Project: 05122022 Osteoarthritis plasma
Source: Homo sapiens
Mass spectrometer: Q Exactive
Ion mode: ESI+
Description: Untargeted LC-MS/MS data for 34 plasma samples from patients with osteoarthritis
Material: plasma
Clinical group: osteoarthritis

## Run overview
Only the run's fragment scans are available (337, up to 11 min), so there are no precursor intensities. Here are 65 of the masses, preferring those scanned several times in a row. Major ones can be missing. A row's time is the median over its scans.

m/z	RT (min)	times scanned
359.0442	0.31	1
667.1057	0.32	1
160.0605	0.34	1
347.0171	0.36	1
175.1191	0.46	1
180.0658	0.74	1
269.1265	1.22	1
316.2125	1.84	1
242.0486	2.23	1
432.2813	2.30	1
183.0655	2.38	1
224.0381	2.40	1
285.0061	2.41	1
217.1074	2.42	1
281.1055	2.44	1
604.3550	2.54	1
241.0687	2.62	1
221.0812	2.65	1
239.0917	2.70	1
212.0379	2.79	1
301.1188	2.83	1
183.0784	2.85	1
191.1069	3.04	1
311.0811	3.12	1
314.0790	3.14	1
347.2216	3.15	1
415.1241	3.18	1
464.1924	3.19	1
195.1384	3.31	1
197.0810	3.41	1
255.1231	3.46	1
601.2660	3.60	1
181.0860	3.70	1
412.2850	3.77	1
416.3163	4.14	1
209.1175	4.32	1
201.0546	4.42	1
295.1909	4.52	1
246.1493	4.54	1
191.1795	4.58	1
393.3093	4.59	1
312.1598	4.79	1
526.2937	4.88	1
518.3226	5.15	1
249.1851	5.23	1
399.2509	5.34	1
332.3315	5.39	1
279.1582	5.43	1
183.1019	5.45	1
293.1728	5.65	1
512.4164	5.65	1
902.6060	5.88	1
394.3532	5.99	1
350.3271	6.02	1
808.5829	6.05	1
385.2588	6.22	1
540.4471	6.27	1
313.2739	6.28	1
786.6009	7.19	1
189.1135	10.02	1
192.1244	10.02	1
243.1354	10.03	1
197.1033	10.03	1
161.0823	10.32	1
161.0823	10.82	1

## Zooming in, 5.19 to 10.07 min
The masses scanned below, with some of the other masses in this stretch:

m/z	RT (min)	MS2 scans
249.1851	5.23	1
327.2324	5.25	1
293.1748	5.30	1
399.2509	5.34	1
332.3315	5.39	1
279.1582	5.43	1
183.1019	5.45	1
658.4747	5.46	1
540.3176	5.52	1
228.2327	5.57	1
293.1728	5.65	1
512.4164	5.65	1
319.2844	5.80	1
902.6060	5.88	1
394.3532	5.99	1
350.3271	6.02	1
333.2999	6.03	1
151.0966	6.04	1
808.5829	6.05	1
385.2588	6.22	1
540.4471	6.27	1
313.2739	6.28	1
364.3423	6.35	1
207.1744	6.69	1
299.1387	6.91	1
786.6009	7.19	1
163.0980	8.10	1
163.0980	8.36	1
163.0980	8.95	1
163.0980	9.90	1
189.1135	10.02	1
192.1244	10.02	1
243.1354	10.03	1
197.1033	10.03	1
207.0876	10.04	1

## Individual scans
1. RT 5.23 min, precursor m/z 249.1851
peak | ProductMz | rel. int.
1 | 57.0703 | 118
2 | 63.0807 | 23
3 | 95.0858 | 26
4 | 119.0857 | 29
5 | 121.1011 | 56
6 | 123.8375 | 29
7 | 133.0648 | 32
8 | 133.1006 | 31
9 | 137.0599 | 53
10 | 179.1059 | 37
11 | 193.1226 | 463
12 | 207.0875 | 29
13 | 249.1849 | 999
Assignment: Likely 3',5'-Bis(tert-butyl)-4'-hydroxyacetophenone, CC(=O)c1cc(C(C)(C)C)c(O)c(C(C)(C)C)c1 (C16H24O2, [M+H]+).
Chance of each structure for C16H24O2 [M+H]+:
- 3',5'-Bis(tert-butyl)-4'-hydroxyacetophenone, CC(=O)c1cc(C(C)(C)C)c(O)c(C(C)(C)C)c1 0.73
- 1-(3,5-ditert-butyl-2-hydroxyphenyl)ethanone, CC(=O)c1cc(C(C)(C)C)cc(C(C)(C)C)c1O 0.03
- 7-tert-butyl-2,2,8-trimethyl-3,4-dihydrochromen-6-ol, Cc1c2c(cc(O)c1C(C)(C)C)CCC(C)(C)O2 0.03
- something else 0.21
Assigned peaks:
- 249.1849 C16H25O2+ precursor
- 193.1226 C12H17O2+ (*c1cc(C(C)=O)cc(C(C)(C)C)c1O)
- 137.0599 C8H9O2+
- 133.1006 C10H13+
- 133.0648 C9H9O+
- 121.1011 C9H13+
- 119.0857 C9H11+
- 95.0858 C7H11+
- 57.0703 C4H9+ (*C(C)(C)C)

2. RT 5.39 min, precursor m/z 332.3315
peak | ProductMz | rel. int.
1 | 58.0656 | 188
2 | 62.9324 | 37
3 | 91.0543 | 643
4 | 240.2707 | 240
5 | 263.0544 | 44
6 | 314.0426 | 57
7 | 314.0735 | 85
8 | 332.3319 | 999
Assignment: By mass alone: 91.0543 C7H7+, 58.0656 C3H8N+.

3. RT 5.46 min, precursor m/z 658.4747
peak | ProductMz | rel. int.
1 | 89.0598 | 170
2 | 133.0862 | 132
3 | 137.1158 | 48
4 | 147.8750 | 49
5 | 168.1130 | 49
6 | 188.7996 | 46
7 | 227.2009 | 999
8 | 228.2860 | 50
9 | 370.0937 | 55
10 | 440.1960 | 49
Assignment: Likely CCCCCCCCCCCC(=O)OCCOCCOCCOCCOCCOCCOCCOCCOCCOCCO or a close isomer (C32H64O12, [M+NH4]+). Class: Fatty Acyls.
Assigned peaks:
- 227.2009 C14H27O2+
- 133.0862 C6H13O3+
- 89.0598 C4H9O2+

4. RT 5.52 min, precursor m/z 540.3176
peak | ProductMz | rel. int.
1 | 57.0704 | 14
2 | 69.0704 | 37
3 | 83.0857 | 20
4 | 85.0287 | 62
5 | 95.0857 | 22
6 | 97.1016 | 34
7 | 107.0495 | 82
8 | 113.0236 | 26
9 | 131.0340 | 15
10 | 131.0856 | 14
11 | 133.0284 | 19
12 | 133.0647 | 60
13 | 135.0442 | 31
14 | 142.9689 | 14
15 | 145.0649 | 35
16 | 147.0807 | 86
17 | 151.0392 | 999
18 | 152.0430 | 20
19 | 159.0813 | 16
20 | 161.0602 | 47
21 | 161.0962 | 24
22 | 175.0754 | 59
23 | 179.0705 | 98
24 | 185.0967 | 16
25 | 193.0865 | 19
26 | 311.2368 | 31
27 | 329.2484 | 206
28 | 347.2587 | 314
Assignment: Likely formula C28H42O9 ([M+NH4]+, ion C28H46NO9+). Class: Organooxygen compounds.
Assigned peaks:
- 347.2587 C22H35O3+
- 329.2484 C22H33O2+
- 179.0705 C10H11O3+
- 175.0754 C11H11O2+
- 161.0602 C10H9O2+
- 151.0392 C8H7O3+
- 147.0807 C10H11O+
- 133.0647 C9H9O+
- 107.0495 C7H7O+
- 85.0287 C4H5O2+

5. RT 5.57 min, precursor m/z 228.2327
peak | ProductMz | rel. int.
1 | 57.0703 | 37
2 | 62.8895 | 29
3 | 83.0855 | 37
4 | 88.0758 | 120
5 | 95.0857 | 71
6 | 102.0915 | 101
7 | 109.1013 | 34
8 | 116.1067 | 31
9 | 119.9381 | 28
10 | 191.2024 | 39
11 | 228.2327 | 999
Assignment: Likely Tetradecanamide, CCCCCCCCCCCCCC(N)=O or a close isomer (C14H29NO, [M+H]+). Class: Fatty Acyls.
Assigned peaks:
- 228.2327 C14H30NO+ precursor
- 116.1067 C6H14NO+
- 109.1013 C8H13+
- 102.0915 C5H12NO+
- 95.0857 C7H11+
- 88.0758 C4H10NO+
- 83.0855 C6H11+
- 57.0703 C4H9+

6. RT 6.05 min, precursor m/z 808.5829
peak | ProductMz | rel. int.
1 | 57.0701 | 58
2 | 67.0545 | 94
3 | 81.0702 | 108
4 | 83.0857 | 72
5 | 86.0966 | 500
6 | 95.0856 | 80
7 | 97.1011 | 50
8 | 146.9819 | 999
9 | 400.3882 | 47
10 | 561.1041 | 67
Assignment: Likely formula C44H84NO8P ([M+Na]+, ion C44H84NNaO8P+).
Assigned peaks:
- 146.9819 C2H5NaO4P+
- 97.1011 C7H13+
- 95.0856 C7H11+
- 86.0966 C5H12N+
- 83.0857 C6H11+
- 81.0702 C6H9+
- 67.0545 C5H7+
- 57.0701 C4H9+

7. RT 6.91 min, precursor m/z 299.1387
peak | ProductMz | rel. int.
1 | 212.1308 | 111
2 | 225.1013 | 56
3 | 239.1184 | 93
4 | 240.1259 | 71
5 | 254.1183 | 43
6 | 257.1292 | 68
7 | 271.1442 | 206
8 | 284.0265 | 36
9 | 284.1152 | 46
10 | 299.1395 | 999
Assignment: Losses from the precursor: CO to 271.1442, C2H2O to 257.1292, CH3NO to 254.1183, C2H4O2 to 239.1184. Ranked ion formulas (unconfirmed): C17H19N2O3+, score 0.52. Top candidate: [M+H]+ of C17H18N2O3. Assuming C17H19N2O3+: assigned product ions: 271.1442 C16H19N2O2+, 257.1292 C15H17N2O2+, 254.1183 C16H16NO2+, 239.1184 C15H15N2O+.

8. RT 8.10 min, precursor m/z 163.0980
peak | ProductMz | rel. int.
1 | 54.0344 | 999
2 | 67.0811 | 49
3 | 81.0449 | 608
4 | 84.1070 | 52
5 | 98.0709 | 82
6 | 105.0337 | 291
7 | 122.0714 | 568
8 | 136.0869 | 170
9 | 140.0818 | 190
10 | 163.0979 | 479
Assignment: Composition C8H11N4+; not identified further.
Assigned peaks:
- 163.0979 C8H11N4+ precursor
- 136.0869 C7H10N3+
- 122.0714 C6H8N3+
- 98.0709 C4H8N3+
- 81.0449 C4H5N2+
- 54.0344 C3H4N+

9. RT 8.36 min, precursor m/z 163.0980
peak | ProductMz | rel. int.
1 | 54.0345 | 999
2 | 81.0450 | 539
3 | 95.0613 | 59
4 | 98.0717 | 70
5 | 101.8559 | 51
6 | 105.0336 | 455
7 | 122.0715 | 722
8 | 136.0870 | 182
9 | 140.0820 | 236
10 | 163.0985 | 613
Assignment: Composition C8H11N4+; not identified further.
Assigned peaks:
- 163.0985 C8H11N4+ precursor
- 136.0870 C7H10N3+
- 122.0715 C6H8N3+
- 98.0717 C4H8N3+
- 95.0613 C5H7N2+
- 81.0450 C4H5N2+
- 54.0345 C3H4N+

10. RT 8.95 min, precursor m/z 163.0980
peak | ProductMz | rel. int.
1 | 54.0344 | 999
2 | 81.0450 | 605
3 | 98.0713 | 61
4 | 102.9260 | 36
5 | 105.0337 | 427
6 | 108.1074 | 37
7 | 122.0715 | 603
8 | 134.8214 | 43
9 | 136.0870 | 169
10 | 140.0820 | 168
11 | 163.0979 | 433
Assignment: Composition C8H11N4+; not identified further.
Assigned peaks:
- 163.0979 C8H11N4+ precursor
- 136.0870 C7H10N3+
- 122.0715 C6H8N3+
- 98.0713 C4H8N3+
- 81.0450 C4H5N2+
- 54.0344 C3H4N+

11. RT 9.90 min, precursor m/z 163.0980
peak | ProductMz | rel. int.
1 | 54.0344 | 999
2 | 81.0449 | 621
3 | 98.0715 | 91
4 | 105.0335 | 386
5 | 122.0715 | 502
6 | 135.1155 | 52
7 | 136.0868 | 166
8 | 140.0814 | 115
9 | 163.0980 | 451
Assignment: Composition C8H11N4+; not identified further.
Assigned peaks:
- 163.0980 C8H11N4+ precursor
- 136.0868 C7H10N3+
- 122.0715 C6H8N3+
- 98.0715 C4H8N3+
- 81.0449 C4H5N2+
- 54.0344 C3H4N+

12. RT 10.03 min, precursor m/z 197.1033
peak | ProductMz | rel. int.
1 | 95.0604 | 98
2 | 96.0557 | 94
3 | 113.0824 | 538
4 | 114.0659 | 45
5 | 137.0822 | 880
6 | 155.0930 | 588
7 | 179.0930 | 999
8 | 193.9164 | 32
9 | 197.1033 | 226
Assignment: Likely formula C8H12N4O2 ([M+H]+, ion C8H13N4O2+).
Assigned peaks:
- 197.1033 C8H13N4O2+ precursor
- 179.0930 C8H11N4O+
- 155.0930 C6H11N4O+
- 137.0822 C6H9N4+
- 114.0659 C4H8N3O+
- 113.0824 C4H9N4+
- 96.0557 C4H6N3+
- 95.0604 C5H7N2+

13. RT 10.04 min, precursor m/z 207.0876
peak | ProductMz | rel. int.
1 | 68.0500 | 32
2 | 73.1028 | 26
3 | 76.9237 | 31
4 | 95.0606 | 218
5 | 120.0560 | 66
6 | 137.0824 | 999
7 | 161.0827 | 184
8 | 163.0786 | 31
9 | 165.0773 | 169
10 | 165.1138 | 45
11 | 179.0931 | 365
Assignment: Composition C9H11N4O2+; not identified further.
Assigned peaks:
- 179.0931 C8H11N4O+
- 165.0773 C7H9N4O+
- 161.0827 C8H9N4+
- 137.0824 C6H9N4+
- 120.0560 C6H6N3+
- 95.0606 C5H7N2+

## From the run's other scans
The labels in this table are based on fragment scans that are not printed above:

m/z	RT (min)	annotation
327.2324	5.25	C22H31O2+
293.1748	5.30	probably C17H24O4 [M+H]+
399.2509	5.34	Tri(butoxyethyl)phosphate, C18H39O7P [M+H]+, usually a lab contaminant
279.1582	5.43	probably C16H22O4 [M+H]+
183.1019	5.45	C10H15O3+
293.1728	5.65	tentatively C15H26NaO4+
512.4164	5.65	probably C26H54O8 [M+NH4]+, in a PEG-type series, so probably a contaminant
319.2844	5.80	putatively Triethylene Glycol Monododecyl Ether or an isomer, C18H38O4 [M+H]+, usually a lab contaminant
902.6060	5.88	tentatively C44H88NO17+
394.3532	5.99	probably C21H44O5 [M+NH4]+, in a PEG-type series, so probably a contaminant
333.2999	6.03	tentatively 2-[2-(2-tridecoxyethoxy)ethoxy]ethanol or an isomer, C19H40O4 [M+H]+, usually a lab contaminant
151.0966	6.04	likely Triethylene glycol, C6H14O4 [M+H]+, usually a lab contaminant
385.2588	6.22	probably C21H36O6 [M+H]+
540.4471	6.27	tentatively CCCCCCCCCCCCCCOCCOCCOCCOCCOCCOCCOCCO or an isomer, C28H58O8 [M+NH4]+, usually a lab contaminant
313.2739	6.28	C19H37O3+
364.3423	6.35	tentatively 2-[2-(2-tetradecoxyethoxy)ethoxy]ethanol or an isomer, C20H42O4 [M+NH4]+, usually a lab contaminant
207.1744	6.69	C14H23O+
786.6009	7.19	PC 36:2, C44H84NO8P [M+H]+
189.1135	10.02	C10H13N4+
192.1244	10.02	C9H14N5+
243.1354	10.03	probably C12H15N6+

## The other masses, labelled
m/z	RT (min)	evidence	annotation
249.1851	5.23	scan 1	likely 3',5'-Bis(tert-butyl)-4'-hydroxyacetophenone, C16H24O2 [M+H]+, usually a lab contaminant
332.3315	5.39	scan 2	unassigned
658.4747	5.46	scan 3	likely CCCCCCCCCCCC(=O)OCCOCCOCCOCCOCCOCCOCCOCCOCCOCCO or an isomer, C32H64O12 [M+NH4]+, usually a lab contaminant
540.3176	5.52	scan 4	probably C28H42O9 [M+NH4]+
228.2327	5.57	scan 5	likely Tetradecanamide or an isomer, C14H29NO [M+H]+, usually a lab contaminant
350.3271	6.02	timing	probably [M+NH4]+ of the molecule that gives 333.2999 (tentatively 2-[2-(2-tridecoxyethoxy)ethoxy]ethanol or an isomer), usually a lab contaminant
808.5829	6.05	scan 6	probably C44H84NO8P [M+Na]+
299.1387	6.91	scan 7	unassigned
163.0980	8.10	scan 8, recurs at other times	C8H11N4+ (perhaps background, or a peak's tail)
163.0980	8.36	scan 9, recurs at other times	C8H11N4+ (perhaps background, or a peak's tail)
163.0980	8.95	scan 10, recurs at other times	C8H11N4+ (perhaps background, or a peak's tail)
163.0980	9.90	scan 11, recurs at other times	C8H11N4+ (perhaps background, or a peak's tail)
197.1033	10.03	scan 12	probably C8H12N4O2 [M+H]+
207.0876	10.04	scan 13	C9H11N4O2+

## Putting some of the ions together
- At 6.03 min, 2 masses probably come from one molecule, tentatively 2-[2-(2-tridecoxyethoxy)ethoxy]ethanol or an isomer (C19H40O4), usually a lab contaminant: 333.2999 [M+H]+ and 350.3271 [M+NH4]+.